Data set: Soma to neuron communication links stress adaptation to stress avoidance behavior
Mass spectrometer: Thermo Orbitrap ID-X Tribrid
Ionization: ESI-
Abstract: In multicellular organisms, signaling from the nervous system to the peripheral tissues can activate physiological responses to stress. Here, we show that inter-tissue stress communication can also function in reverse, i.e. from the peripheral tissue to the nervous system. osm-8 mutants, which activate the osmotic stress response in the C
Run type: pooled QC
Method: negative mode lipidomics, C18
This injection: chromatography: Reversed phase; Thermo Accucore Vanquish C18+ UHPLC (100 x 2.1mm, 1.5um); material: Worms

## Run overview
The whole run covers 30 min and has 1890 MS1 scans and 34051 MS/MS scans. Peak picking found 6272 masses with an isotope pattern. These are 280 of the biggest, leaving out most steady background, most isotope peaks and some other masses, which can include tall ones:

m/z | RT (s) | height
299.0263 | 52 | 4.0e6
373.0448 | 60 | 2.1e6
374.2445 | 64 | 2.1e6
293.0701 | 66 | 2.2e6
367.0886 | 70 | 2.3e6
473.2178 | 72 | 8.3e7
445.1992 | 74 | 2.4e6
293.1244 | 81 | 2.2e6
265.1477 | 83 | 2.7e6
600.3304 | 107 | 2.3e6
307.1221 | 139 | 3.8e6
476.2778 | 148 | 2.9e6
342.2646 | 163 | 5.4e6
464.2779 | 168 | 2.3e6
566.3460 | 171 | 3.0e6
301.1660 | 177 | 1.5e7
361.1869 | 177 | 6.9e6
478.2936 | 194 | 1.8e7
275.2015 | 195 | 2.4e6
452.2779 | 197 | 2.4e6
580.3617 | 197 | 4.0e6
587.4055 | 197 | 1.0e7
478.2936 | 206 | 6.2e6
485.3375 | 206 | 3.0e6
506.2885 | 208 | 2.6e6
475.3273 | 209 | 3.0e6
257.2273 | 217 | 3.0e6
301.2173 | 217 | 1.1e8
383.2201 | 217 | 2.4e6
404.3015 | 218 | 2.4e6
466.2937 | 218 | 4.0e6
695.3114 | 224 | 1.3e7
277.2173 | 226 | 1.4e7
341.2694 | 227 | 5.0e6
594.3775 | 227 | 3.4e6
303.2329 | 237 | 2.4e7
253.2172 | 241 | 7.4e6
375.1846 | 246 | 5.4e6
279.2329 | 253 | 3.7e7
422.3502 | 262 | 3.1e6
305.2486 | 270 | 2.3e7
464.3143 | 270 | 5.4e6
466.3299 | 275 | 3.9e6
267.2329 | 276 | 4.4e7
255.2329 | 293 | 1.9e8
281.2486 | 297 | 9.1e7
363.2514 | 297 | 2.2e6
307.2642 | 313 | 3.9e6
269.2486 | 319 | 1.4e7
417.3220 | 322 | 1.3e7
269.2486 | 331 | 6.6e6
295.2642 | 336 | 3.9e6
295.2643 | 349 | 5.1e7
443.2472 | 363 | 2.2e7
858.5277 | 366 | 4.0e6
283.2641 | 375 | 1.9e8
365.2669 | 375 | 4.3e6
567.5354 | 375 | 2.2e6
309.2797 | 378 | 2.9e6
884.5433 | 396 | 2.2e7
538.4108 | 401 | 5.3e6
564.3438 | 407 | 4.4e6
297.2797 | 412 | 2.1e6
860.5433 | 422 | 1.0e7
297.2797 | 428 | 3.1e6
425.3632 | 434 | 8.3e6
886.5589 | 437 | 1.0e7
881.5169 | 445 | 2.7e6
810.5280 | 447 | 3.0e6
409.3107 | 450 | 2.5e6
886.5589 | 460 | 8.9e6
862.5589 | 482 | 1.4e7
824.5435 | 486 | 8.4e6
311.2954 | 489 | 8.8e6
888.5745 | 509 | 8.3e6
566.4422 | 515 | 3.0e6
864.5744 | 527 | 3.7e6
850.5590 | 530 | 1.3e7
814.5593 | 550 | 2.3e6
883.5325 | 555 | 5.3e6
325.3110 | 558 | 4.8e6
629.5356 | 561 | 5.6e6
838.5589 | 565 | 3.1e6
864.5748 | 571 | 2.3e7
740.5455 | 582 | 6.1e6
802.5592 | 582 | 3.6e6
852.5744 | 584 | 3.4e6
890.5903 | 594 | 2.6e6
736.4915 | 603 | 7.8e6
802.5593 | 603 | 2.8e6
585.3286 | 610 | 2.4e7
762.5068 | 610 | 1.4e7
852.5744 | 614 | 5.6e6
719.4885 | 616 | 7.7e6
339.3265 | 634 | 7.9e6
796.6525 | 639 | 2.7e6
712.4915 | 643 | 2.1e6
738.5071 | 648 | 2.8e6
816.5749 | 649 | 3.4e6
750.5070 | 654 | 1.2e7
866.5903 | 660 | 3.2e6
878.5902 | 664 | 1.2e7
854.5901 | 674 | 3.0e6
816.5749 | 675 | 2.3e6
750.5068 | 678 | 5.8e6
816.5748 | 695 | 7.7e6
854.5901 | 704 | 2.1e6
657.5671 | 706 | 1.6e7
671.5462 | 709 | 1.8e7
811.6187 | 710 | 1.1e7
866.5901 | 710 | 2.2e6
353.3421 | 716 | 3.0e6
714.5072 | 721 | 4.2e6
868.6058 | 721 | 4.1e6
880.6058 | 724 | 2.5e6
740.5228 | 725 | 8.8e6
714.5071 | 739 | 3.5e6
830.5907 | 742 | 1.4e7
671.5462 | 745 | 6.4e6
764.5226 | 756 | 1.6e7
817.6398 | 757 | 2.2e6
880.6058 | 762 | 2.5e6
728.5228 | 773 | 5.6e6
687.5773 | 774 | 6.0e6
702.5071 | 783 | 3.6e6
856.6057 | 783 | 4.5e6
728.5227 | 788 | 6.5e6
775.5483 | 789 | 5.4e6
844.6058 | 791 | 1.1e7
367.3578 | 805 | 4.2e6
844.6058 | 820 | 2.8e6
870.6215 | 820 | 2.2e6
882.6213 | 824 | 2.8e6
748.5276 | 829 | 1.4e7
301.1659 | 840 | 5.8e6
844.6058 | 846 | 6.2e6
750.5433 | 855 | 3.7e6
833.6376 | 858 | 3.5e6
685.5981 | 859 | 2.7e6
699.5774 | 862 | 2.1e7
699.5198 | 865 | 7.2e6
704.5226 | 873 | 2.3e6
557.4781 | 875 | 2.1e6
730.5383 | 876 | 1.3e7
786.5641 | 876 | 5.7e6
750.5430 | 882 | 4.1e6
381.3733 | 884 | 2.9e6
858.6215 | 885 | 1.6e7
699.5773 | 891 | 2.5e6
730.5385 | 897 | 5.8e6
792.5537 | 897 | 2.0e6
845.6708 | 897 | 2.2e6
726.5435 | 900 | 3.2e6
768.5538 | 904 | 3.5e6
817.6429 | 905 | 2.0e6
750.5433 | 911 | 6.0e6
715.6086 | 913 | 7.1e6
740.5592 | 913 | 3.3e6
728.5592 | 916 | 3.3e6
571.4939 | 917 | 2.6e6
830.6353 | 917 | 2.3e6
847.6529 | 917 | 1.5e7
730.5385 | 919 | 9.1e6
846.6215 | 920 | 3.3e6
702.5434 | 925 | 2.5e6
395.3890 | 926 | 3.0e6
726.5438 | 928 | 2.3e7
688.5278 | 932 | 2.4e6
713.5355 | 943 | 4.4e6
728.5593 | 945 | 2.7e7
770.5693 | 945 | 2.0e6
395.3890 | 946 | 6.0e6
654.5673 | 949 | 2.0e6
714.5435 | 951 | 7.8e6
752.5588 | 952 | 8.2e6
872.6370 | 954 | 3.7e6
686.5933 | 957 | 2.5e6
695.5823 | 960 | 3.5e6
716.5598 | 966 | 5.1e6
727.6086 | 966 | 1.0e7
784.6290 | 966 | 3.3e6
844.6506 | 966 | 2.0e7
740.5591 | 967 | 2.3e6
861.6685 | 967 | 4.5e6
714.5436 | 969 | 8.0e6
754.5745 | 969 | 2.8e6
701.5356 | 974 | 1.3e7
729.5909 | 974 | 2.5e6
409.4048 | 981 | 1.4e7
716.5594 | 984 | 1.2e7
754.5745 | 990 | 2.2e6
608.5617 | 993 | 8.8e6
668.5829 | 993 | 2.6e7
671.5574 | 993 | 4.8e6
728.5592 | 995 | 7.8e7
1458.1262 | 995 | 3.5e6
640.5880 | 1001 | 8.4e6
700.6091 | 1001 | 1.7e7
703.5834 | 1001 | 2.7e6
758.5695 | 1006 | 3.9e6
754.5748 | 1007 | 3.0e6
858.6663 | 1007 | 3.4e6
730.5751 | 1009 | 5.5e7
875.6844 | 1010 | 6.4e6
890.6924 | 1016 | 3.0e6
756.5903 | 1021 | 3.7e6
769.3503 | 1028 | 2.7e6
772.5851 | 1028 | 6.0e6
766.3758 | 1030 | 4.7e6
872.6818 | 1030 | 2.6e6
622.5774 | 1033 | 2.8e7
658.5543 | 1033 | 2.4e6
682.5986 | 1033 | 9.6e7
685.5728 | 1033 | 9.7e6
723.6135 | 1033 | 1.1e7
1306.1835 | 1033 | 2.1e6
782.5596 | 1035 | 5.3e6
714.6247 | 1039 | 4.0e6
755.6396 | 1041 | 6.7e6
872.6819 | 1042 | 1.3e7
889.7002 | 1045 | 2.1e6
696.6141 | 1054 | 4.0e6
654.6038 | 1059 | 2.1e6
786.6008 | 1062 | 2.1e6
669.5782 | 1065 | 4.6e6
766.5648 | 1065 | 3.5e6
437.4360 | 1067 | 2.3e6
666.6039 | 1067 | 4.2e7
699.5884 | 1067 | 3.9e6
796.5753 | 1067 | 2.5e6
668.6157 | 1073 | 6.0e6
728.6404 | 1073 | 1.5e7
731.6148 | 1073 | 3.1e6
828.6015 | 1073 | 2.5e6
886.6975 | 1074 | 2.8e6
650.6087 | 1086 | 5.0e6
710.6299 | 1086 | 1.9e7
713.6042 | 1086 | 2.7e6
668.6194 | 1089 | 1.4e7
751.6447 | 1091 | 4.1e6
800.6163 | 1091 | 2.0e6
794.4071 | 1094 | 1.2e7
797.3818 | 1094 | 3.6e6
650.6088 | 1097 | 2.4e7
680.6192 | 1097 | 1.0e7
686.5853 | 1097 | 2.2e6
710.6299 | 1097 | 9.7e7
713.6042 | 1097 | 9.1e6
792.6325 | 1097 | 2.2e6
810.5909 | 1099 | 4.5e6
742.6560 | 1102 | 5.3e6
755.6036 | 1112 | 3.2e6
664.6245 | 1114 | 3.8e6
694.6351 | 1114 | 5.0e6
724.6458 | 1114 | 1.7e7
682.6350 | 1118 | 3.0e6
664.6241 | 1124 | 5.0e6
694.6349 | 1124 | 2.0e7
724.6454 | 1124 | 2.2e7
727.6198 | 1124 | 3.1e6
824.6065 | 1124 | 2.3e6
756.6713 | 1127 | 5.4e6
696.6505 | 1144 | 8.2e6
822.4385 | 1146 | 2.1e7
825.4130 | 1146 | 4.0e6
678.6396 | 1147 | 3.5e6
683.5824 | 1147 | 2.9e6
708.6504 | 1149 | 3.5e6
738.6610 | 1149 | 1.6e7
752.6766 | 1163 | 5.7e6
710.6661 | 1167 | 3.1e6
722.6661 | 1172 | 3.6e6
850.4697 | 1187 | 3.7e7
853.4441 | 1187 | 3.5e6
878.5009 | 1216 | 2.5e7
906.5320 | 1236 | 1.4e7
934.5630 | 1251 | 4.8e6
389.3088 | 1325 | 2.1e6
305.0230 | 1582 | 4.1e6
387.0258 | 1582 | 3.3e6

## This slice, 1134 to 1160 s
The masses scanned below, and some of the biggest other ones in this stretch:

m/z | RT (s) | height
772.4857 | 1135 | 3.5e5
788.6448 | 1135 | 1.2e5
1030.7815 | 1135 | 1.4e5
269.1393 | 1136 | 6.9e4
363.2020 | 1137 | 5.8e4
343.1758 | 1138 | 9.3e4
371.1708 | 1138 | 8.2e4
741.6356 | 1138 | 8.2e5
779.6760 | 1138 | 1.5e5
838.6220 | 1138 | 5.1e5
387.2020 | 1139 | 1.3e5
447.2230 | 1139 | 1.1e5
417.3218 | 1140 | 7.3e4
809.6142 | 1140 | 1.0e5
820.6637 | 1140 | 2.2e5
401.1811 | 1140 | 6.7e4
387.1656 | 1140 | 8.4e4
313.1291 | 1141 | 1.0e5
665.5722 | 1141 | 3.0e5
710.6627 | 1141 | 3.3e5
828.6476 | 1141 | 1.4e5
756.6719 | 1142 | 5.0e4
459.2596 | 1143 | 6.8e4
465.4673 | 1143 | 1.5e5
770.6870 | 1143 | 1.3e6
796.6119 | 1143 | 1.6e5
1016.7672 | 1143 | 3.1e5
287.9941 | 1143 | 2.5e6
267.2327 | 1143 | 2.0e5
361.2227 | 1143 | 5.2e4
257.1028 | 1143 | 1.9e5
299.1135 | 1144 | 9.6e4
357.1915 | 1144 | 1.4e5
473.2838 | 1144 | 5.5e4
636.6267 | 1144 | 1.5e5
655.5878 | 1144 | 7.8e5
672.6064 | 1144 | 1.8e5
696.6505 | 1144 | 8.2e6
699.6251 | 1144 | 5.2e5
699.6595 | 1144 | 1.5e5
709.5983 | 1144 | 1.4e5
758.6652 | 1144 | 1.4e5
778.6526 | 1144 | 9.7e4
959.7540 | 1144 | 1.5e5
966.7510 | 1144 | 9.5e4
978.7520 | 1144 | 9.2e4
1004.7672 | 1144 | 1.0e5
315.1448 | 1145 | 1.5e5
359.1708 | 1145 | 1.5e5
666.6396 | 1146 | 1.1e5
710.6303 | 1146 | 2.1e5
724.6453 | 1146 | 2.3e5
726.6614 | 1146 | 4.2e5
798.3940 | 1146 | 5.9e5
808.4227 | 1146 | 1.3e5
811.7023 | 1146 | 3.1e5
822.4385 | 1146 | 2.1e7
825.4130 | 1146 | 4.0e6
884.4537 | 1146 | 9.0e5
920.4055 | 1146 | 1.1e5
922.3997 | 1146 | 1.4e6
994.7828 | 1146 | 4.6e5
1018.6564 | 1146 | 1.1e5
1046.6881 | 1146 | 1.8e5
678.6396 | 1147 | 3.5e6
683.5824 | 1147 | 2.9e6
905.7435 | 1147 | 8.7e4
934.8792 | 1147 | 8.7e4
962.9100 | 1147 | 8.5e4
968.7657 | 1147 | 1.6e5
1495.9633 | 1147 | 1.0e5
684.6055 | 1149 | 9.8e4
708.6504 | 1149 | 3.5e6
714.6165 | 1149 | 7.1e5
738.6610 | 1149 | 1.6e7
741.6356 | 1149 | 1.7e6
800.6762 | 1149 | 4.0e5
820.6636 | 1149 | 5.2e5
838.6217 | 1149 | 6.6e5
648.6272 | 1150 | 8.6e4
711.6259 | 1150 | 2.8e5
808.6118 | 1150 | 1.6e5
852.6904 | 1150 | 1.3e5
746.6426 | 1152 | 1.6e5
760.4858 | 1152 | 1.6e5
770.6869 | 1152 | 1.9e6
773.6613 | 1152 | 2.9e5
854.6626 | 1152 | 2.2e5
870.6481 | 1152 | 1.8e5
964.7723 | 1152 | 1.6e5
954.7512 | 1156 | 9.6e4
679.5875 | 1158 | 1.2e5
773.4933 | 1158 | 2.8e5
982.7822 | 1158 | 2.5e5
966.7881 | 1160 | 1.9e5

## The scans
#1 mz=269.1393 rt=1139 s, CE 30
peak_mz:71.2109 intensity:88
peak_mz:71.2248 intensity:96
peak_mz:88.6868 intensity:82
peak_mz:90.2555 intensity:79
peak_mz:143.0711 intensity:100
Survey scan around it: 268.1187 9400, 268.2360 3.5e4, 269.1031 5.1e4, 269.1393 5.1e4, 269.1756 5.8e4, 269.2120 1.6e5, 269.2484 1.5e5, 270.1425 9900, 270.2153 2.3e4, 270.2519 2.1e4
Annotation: Ion formula probably C14H21O5-. A better scan would help confirm this. The spectrum may be mixed.

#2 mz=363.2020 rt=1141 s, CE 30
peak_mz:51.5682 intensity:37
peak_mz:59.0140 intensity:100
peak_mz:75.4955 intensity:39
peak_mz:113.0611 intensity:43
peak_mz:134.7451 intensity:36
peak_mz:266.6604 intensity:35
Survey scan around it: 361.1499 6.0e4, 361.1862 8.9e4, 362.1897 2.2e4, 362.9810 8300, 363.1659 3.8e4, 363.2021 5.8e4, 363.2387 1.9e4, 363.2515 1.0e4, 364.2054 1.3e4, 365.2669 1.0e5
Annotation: Ion formula C17H31O8-; adduct and structure open. The spectrum may be mixed.

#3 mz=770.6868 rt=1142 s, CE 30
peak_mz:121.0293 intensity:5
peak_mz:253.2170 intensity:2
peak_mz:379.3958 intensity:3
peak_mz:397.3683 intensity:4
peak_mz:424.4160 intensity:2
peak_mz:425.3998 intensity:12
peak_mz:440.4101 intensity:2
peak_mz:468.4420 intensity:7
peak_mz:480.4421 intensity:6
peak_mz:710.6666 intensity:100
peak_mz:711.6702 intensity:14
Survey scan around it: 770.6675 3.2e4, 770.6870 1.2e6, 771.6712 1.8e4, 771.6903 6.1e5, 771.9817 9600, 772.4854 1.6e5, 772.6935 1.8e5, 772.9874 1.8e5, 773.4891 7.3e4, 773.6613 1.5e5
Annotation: C46H92NO7-; most likely C44H89NO5 as [M+CH3COO]-. No structure assigned. Confidence 0.97.
Assigned peaks: 710.6666: C44H88NO5- (loss of C2H4O2); 480.4421: C30H58NO3-; 468.4420: C29H58NO3-; 425.3998: C27H53O3-; 121.0293: C7H5O2-

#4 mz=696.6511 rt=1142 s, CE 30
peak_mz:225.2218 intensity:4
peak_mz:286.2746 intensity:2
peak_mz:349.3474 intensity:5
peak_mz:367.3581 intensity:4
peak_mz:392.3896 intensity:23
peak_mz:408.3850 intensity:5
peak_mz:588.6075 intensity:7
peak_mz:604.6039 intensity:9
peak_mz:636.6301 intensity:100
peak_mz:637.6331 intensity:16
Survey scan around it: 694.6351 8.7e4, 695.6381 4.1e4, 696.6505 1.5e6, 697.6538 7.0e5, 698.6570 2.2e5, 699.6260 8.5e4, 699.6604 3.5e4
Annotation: [M+CH3COO]- of Cer 41:0;O2, C41H83NO3. Confidence 0.97.
Assigned peaks: 636.6301: C41H82NO3- (loss of C2H4O2); 604.6039: C40H78NO2- (loss of C3H8O3); 588.6075: C40H78NO-; 408.3850: C26H50NO2-; 392.3896: C26H50NO-; 367.3581: C24H47O2-; 349.3474: C24H45O-; 225.2218: C15H29O-

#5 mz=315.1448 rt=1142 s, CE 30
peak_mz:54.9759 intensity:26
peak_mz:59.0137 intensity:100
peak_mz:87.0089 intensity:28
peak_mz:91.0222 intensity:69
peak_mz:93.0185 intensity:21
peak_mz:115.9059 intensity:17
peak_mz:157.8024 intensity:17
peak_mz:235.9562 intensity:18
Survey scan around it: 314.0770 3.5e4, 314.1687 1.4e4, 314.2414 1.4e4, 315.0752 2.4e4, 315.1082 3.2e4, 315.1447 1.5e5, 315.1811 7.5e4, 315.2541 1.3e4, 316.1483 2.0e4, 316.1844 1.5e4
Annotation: Ion formula C15H23O7-; adduct and structure open. A better scan would help confirm this. Confidence 0.93. The spectrum may be mixed.
Assigned peaks: 93.0185: C2H5O4-; 87.0089: C3H3O3-; 59.0137: C2H3O2-

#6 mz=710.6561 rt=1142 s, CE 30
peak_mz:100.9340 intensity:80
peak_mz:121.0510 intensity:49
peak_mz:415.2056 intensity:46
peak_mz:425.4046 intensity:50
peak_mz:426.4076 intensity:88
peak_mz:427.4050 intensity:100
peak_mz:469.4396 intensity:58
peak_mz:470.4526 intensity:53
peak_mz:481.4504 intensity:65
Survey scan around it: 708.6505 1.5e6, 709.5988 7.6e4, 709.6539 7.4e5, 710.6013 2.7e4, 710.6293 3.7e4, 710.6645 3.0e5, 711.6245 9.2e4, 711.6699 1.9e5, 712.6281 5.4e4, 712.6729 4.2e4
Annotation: Ion formula probably C44H86NO5-. The selected precursor is its M+2 isotope peak.

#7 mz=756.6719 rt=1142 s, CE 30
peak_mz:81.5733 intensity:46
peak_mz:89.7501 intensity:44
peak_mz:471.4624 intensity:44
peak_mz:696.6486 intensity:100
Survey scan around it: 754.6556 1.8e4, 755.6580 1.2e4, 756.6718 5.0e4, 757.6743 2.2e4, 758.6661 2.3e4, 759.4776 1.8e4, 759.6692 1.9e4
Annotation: Ion formula probably C45H90NO7-. A better scan would help confirm this.

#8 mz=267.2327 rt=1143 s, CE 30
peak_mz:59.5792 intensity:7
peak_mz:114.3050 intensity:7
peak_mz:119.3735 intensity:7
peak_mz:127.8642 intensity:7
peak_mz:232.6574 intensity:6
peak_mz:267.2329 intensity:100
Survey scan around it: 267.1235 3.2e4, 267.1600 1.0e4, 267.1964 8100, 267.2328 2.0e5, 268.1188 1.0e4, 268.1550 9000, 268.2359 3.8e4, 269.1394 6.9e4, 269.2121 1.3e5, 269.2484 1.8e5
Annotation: Ion formula C17H31O2-; adduct and structure open. A better scan would help confirm this.

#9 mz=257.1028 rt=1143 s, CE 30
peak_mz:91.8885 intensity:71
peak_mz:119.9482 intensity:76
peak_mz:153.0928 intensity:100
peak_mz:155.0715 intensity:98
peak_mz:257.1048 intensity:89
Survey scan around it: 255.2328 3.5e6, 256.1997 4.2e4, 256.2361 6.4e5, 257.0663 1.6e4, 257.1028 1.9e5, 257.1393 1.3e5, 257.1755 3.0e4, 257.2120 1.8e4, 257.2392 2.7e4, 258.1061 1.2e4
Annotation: Ion formula probably C12H17O6-. Confidence 0.85. The spectrum may be mixed.
Assigned peaks: 257.1048: precursor; 155.0715: C8H11O3-; 153.0928: C9H13O2-

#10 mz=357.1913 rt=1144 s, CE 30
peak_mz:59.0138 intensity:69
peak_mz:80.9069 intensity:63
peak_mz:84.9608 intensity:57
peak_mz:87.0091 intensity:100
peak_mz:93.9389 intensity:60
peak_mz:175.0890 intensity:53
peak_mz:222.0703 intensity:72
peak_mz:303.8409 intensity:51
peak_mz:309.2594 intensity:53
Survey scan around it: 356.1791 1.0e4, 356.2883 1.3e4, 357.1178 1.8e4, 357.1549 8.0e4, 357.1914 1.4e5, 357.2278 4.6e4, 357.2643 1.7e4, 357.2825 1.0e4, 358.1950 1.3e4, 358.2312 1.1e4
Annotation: Ion formula C18H29O7-; adduct and structure open. A better scan would help confirm this. Much of the strong signal is not assigned to this ion. The spectrum may be mixed.

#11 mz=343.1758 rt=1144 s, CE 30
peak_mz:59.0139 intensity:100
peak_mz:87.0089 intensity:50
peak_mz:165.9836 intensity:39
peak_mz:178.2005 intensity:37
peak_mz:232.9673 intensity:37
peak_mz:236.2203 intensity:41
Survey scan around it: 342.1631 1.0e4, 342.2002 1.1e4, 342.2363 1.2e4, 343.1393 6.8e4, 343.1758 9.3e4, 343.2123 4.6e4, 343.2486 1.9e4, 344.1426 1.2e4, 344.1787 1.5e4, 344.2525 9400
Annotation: Ion formula probably C17H27O7-. Much of the strong signal is not assigned to this ion. The spectrum may be mixed.

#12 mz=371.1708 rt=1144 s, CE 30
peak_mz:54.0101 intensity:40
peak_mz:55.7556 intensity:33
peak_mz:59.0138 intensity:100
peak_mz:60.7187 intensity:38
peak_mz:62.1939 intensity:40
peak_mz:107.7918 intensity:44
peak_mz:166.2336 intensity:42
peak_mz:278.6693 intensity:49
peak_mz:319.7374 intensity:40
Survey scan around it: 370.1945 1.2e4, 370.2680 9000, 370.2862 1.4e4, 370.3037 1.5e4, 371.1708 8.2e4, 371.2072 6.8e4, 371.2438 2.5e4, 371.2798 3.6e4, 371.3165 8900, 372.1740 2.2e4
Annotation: Ion formula probably C18H27O8-. Much of the strong signal is not assigned to this ion. The spectrum may be mixed.

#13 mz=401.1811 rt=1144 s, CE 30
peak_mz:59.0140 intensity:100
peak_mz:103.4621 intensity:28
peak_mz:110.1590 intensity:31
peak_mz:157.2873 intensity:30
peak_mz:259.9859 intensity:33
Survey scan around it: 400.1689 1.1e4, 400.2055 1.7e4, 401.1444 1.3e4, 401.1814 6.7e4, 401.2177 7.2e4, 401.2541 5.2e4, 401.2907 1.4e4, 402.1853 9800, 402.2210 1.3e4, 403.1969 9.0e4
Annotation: Ion formula probably C19H29O9-. A better scan would help confirm this. Much of the strong signal is not assigned to this ion. The spectrum may be mixed.

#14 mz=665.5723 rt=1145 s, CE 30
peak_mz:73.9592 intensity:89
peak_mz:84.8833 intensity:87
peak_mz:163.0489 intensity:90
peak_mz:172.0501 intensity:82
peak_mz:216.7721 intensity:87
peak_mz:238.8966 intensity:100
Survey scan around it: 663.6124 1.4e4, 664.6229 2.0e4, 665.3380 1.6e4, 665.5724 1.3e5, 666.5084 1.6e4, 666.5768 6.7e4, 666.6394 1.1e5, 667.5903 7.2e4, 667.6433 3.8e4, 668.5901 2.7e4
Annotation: Reads as inorganic or metal-containing ion. Confidence 0.65.

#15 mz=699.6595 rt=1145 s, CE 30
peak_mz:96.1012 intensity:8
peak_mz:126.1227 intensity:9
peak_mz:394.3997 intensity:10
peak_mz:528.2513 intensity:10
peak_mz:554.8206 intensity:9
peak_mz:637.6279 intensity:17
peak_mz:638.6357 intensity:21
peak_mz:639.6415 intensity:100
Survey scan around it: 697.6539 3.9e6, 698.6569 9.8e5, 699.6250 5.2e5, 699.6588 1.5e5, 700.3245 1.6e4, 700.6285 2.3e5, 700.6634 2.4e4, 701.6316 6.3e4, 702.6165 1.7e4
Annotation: Reads as inorganic or metal-containing ion. Confidence 0.80. The spectrum may be mixed.

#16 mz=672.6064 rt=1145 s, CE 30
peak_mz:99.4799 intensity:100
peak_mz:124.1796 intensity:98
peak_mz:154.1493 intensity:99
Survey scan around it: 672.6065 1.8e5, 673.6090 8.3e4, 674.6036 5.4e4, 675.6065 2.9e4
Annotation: Appears at about the same time as scan 4, and together they fit one molecule, C41H83NO3, as [M+CH3COO]- there and [M+Cl]- here. So this ion is probably C41H83ClNO3-.

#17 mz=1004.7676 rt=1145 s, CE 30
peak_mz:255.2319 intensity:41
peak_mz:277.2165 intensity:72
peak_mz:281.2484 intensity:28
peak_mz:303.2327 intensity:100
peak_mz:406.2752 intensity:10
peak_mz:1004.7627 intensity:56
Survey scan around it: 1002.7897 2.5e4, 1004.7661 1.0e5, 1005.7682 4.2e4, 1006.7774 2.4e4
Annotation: Ion formula probably C59H107NO9P-. Confidence 0.54.
Assigned peaks: 1004.7627: precursor; 406.2752: C27H36NO2-; 303.2327: C20H31O2-; 281.2484: C18H33O2-; 277.2165: C18H29O2-; 255.2319: C16H31O2-

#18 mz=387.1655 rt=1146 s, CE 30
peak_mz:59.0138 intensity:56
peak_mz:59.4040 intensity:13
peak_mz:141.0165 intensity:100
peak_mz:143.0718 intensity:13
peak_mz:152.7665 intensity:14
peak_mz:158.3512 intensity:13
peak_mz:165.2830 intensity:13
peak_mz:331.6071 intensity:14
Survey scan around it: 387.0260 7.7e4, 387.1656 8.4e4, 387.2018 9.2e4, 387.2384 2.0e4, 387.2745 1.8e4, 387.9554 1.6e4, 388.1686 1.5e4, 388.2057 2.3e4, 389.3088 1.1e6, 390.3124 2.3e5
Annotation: Ion formula C18H27O9-; adduct and structure open. A better scan would help confirm this. Much of the strong signal is not assigned to this ion. The spectrum may be mixed.

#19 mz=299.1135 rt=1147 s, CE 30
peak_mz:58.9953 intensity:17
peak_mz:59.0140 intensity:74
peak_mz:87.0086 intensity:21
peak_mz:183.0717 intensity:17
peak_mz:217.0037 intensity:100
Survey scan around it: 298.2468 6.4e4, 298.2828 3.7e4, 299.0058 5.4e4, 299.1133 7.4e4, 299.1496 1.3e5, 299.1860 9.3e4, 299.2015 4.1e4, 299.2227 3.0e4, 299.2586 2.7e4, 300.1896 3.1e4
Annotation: Ion formula probably C14H19O7-. A better scan would help confirm this. The spectrum may be mixed.

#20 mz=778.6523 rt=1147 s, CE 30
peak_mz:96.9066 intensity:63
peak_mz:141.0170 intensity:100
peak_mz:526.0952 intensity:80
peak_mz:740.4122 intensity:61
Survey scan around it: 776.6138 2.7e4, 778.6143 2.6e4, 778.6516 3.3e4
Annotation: Elutes with scan 3, and the two masses fit one molecule, C44H89NO5, as [M+CH3COO]- there and [M-H+HCOONa]- here. That would make the ion C45H89NNaO7-.

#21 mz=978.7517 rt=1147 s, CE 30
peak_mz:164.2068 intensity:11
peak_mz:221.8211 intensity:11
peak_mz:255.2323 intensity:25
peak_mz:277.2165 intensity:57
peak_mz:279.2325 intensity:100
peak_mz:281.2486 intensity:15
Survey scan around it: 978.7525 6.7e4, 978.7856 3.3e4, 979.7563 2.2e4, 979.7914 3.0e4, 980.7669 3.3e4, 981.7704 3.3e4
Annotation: Ion formula probably C57H105NO9P-. Confidence 0.69.
Assigned peaks: 281.2486: C18H33O2-; 279.2325: C18H31O2-; 277.2165: C18H29O2-; 255.2323: C16H31O2-

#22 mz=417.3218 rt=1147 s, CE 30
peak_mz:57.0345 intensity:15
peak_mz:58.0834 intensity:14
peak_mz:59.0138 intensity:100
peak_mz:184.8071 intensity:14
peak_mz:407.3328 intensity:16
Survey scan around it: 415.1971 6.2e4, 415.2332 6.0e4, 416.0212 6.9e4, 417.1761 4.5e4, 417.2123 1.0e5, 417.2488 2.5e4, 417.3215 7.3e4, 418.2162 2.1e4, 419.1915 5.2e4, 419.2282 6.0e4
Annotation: Ion formula probably C23H45O6-. Confidence 0.85. The spectrum may be mixed.
Assigned peaks: 59.0138: C2H3O2-; 57.0345: C3H5O-

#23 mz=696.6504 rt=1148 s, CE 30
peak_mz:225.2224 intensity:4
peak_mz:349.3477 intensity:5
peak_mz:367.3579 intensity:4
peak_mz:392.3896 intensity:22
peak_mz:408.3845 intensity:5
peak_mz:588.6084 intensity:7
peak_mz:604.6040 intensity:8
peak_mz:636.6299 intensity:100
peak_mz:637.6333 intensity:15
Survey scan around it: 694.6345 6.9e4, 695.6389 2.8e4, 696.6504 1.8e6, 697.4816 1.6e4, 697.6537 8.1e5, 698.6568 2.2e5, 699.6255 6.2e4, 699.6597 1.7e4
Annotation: [M+CH3COO]- of Cer 41:0;O2, C41H83NO3. Confidence 0.97.
Assigned peaks: 636.6299: C41H82NO3- (loss of C2H4O2); 604.6040: C40H78NO2- (loss of C3H8O3); 588.6084: C40H78NO-; 408.3845: C26H50NO2-; 392.3896: C26H50NO-; 367.3579: C24H47O2-; 349.3477: C24H45O-

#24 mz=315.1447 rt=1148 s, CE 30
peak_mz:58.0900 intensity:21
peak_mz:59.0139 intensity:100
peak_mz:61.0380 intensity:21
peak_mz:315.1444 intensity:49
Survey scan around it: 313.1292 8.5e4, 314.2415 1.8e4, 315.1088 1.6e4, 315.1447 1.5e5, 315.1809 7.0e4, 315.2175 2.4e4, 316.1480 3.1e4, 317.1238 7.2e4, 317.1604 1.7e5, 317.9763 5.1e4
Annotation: Ion formula probably C15H23O7-. A better scan would help confirm this. Confidence 0.82.
Assigned peaks: 315.1444: precursor; 59.0139: C2H3O2-

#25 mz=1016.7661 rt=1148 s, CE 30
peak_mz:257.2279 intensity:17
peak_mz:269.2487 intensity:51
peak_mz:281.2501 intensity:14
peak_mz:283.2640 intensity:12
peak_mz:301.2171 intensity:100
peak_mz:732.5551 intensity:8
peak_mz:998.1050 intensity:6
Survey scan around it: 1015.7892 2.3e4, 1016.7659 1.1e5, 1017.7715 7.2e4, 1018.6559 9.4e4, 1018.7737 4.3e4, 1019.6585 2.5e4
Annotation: C60H107NO9P-; most likely C60H108NO9P as [M-H]-. No structure assigned. Confidence 0.98.
Assigned peaks: 732.5551: C40H79NO8P-; 301.2171: C20H29O2-; 283.2640: C18H35O2-; 269.2487: C17H33O2-; 257.2279: C19H29-
Possible structures for C60H108NO9P [M-H]- (probability): CCC=CCC=CCC=CCC=CCC=CCCCC(=O)OC(COC(=O)CCCCCCCCCCCCCCCC)COP(=O)(O)OCCNC(=O)CCCCCCCCCCCCCCCCC: 0.50; CCC=CCC=CCC=CCC=CCC=CCCCC(=O)OCC(COP(=O)(O)OCCNC(=O)CCCCCCCCCCCCCCCCC)OC(=O)CCCCCCCCCCCCCCCC: 0.15; not listed: 0.35

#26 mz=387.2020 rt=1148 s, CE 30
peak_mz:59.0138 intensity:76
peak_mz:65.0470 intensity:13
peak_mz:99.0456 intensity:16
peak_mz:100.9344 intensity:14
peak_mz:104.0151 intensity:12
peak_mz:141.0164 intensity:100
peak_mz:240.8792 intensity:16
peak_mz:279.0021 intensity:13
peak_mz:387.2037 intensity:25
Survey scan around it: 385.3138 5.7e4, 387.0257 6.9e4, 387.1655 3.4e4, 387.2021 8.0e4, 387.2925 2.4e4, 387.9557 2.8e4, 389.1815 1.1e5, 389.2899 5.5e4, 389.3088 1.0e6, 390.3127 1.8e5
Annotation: Ion formula probably C19H31O8-. A better scan would help confirm this. Much of the strong signal is not assigned to this ion. The spectrum may be mixed.

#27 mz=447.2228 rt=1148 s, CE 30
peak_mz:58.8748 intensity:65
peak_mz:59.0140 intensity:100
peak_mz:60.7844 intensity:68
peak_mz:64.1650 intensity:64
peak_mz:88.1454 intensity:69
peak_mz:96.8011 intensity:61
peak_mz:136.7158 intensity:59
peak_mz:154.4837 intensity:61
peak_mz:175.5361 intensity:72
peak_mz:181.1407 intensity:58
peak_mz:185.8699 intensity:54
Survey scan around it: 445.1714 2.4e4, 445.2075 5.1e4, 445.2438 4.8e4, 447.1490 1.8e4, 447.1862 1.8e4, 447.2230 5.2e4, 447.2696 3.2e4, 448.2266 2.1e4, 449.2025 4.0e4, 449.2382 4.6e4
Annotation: Ion formula probably C21H35O10-. A better scan would help confirm this. Much of the strong signal is not assigned to this ion. The spectrum may be mixed.

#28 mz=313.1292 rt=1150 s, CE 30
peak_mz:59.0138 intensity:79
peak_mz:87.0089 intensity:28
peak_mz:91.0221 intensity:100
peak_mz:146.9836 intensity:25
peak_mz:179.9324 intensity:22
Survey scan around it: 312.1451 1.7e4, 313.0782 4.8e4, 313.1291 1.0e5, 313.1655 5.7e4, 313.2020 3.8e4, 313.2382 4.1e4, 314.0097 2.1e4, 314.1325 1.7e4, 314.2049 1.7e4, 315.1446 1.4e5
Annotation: Ion formula probably C15H21O7-. This ion alone may not settle the call. The spectrum may be mixed.

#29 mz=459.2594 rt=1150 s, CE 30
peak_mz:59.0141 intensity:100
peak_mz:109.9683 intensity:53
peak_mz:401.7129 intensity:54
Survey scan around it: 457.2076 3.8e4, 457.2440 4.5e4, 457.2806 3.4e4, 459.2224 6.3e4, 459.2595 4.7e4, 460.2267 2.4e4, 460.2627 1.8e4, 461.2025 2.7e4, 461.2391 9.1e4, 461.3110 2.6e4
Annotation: Ion formula probably C23H39O9-. A better scan would help confirm this. The spectrum may be mixed.

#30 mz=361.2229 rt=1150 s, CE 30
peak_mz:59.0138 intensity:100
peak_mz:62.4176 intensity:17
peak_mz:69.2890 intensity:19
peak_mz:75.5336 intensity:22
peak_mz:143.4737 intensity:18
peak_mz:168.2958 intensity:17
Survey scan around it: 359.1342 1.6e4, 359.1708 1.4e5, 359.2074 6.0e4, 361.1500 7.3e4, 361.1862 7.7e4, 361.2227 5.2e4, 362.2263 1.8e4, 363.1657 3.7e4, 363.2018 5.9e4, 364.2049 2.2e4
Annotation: Ion formula C18H33O7-; adduct and structure open. A better scan would help confirm this. Confidence 0.97. The spectrum may be mixed.
Assigned peaks: 59.0138: C2H3O2-

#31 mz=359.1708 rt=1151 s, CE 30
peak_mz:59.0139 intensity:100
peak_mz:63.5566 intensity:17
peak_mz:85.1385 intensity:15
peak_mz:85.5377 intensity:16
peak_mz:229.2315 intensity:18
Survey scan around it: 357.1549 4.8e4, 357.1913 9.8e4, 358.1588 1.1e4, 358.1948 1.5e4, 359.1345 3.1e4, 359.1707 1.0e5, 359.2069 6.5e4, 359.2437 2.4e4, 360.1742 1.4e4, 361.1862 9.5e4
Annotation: Ion formula C17H27O8-; adduct and structure open. A better scan would help confirm this. Confidence 0.92. The spectrum may be mixed.
Assigned peaks: 59.0139: C2H3O2-

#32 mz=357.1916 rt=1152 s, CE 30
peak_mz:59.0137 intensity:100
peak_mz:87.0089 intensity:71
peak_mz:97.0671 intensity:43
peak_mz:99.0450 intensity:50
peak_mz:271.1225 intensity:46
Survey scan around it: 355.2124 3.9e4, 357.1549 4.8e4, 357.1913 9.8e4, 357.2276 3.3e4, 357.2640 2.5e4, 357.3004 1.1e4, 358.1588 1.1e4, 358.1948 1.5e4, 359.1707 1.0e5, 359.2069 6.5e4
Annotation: Ion formula probably C18H29O7-. Confidence 0.87. The spectrum may be mixed.
Assigned peaks: 99.0450: C5H7O2-; 87.0089: C3H3O3-; 59.0137: C2H3O2-

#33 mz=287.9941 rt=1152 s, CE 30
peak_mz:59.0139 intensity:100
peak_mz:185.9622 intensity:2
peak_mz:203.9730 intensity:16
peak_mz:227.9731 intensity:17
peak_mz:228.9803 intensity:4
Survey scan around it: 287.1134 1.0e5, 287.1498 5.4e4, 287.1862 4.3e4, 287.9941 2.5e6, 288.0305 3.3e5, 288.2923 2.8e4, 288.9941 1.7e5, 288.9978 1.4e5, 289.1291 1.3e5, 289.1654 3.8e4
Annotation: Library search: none. Tentative formulas, best first: C8H8N3O5P2- 0.62. Top candidate: [M-H]- of C8H9N3O5P2. If C8H8N3O5P2-: fragment formulas: 227.9731 C6H4N3O3P2-, 203.9730 C4H4N3O3P2-, 59.0139 C2H3O2-. Precursor loses C2H4O2 to 227.9731.

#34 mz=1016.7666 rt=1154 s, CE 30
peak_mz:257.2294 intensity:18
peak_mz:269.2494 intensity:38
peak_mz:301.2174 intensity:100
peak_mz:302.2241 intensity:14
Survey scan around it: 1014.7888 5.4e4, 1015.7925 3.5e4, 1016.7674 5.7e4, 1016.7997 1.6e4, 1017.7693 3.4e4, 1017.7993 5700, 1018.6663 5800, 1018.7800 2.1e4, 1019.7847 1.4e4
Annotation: C60H107NO9P-; most likely C60H108NO9P as [M-H]-. No structure assigned. Confidence 0.98.
Assigned peaks: 302.2241: C20H30O2-•; 301.2174: C20H29O2-; 269.2494: C17H33O2-
Possible structures for C60H108NO9P [M-H]- (probability): CCC=CCC=CCC=CCC=CCC=CCCCC(=O)OC(COC(=O)CCCCCCCCCCCCCCCC)COP(=O)(O)OCCNC(=O)CCCCCCCCCCCCCCCCC: 0.50; CCC=CCC=CCC=CCC=CCC=CCCCC(=O)OCC(COP(=O)(O)OCCNC(=O)CCCCCCCCCCCCCCCCC)OC(=O)CCCCCCCCCCCCCCCC: 0.15; not listed: 0.35

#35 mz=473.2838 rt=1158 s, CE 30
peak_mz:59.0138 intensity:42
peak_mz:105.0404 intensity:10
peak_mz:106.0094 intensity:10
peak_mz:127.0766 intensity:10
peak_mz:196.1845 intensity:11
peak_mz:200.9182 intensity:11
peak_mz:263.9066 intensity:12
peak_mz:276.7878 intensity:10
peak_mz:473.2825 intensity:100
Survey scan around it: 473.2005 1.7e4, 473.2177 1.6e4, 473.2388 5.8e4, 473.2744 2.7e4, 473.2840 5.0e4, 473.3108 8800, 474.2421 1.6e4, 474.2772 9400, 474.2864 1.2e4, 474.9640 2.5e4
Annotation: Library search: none. Tentative formulas, best first: C27H41N2O3S- 0.15. The spectrum may be mixed.

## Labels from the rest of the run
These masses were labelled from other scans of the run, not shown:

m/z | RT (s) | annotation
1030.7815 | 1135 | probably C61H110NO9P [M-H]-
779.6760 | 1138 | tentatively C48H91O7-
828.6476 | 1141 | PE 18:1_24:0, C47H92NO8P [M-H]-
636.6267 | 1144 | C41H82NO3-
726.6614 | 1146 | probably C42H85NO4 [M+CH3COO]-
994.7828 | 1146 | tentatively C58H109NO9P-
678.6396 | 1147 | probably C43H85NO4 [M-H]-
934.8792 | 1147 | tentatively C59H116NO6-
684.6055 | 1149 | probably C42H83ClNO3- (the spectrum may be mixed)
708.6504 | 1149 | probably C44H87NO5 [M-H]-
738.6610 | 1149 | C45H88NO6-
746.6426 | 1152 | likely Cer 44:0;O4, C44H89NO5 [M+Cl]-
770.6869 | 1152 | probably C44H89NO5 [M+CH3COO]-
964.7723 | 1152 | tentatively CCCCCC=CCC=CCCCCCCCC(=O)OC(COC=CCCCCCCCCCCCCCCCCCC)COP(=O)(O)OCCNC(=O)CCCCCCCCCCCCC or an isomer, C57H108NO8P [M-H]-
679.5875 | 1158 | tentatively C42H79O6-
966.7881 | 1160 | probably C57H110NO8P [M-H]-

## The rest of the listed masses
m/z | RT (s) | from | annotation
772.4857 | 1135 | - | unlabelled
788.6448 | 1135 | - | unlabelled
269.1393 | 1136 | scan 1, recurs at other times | tentatively C14H21O5- (the spectrum may be mixed) (perhaps background, or a peak's tail)
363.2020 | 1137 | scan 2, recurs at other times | probably C17H31O8- (the spectrum may be mixed) (perhaps background, or a peak's tail)
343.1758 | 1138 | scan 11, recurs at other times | tentatively C17H27O7- (the spectrum may be mixed) (perhaps background, or a peak's tail)
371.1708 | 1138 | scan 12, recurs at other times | tentatively C18H27O8- (the spectrum may be mixed) (perhaps background, or a peak's tail)
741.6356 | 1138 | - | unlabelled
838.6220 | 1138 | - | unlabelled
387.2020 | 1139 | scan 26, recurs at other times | tentatively C19H31O8- (the spectrum may be mixed) (perhaps background, or a peak's tail)
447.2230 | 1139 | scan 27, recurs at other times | tentatively C21H35O10- (the spectrum may be mixed) (perhaps background, or a peak's tail)
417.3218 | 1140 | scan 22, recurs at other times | tentatively C23H45O6- (the spectrum may be mixed) (perhaps background, or a peak's tail)
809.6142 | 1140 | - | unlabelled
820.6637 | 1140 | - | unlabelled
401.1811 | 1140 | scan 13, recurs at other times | tentatively C19H29O9- (the spectrum may be mixed) (perhaps background, or a peak's tail)
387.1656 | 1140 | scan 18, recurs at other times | probably C18H27O9- (the spectrum may be mixed) (perhaps background, or a peak's tail)
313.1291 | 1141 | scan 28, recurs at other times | tentatively C15H21O7- (the spectrum may be mixed) (perhaps background, or a peak's tail)
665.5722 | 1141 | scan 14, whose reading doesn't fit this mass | unlabelled
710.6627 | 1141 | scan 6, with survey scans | probably an isotope peak of 708.6505
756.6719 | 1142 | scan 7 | tentatively C45H90NO7-
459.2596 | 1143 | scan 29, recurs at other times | tentatively C23H39O9- (the spectrum may be mixed) (perhaps background, or a peak's tail)
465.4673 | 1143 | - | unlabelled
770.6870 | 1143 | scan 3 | probably C44H89NO5 [M+CH3COO]-
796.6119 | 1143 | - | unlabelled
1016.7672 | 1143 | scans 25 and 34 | probably C60H108NO9P [M-H]-
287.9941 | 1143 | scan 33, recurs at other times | unlabelled (perhaps background, or a peak's tail)
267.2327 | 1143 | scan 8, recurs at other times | probably C17H31O2- (perhaps background, or a peak's tail)
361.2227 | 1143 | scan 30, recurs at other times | probably C18H33O7- (the spectrum may be mixed) (perhaps background, or a peak's tail)
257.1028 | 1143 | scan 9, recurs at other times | tentatively C12H17O6- (the spectrum may be mixed) (perhaps background, or a peak's tail)
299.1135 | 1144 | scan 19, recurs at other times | tentatively C14H19O7- (the spectrum may be mixed) (perhaps background, or a peak's tail)
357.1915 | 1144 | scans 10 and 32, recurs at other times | probably C18H29O7- (the spectrum may be mixed) (perhaps background, or a peak's tail)
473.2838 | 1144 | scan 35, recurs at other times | unlabelled (perhaps background, or a peak's tail)
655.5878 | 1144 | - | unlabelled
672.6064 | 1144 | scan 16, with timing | probably [M+Cl]- of the molecule that gives 696.6505 (Cer 41:0;O2)
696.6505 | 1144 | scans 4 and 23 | Cer 41:0;O2, C41H83NO3 [M+CH3COO]-
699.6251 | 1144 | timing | probably [M+NO3]- of the molecule that gives 696.6505 (Cer 41:0;O2)
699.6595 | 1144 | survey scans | probably an isotope peak of 696.6505
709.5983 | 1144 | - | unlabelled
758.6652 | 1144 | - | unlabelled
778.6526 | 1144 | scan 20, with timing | probably [M-H+HCOONa]- of the molecule that gives 770.6870 (C44H89NO5)
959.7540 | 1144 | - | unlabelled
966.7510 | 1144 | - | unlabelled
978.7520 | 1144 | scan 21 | tentatively C57H105NO9P-
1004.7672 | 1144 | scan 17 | tentatively C59H107NO9P-
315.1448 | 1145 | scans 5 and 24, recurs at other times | probably C15H23O7- (the spectrum may be mixed) (perhaps background, or a peak's tail)
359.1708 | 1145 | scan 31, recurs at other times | probably C17H27O8- (the spectrum may be mixed) (perhaps background, or a peak's tail)
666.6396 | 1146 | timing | probably [M-H]- of the molecule that gives 726.6614 (C42H85NO4)
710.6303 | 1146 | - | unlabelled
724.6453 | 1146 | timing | probably [M+HCOO]- of the molecule that gives 678.6396 (C43H85NO4)
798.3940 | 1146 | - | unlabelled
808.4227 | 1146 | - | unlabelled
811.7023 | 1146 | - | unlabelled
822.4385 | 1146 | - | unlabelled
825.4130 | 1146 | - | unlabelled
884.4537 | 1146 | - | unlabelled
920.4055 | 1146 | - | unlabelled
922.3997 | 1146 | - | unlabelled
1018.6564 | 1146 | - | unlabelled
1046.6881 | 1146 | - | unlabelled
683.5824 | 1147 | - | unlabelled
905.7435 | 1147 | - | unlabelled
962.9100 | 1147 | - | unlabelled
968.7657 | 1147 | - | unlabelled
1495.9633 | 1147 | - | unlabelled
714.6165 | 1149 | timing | probably [M+Cl]- of the molecule that gives 678.6396 (C43H85NO4)
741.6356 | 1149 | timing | probably [M+NO3]- of the molecule that gives 678.6396 (C43H85NO4)
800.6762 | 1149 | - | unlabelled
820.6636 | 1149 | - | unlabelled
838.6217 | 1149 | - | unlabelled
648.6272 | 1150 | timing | probably [M-H]- of the molecule that gives 684.6055 (C42H83NO3)
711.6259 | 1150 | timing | probably [M+NO3]- of the molecule that gives 684.6055 (C42H83NO3)
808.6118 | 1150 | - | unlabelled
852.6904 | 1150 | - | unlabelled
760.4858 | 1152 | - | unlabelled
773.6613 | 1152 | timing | probably [M+NO3]- of the molecule that gives 746.6426 (likely Cer 44:0;O4)
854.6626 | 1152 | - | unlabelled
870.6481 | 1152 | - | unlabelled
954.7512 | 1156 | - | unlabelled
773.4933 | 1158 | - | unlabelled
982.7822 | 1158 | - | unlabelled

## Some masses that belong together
- At 1143 s, 2 masses probably come from one molecule, C44H89NO5: 770.6870 [M+CH3COO]- and 778.6526 [M-H+HCOONa]-.
- At 1144 s, 3 masses probably come from one molecule, Cer 41:0;O2 (C41H83NO3): 696.6505 [M+CH3COO]-, 672.6064 [M+Cl]- and 699.6251 [M+NO3]-.
- At 1146 s, 2 masses probably come from one molecule, C42H85NO4: 726.6614 [M+CH3COO]- and 666.6396 [M-H]-.
- At 1147 s, 4 masses probably come from one molecule, C43H85NO4: 678.6396 [M-H]-, 724.6453 [M+HCOO]-, 714.6165 [M+Cl]- and 741.6356 [M+NO3]-.
- At 1149 s, 3 masses probably come from one molecule, C42H83NO3: 684.6055 [M+Cl]-, 648.6272 [M-H]- and 711.6259 [M+NO3]-.
- At 1152 s, 2 masses probably come from one molecule, likely Cer 44:0;O4 (C44H89NO5): 746.6426 [M+Cl]- and 773.6613 [M+NO3]-.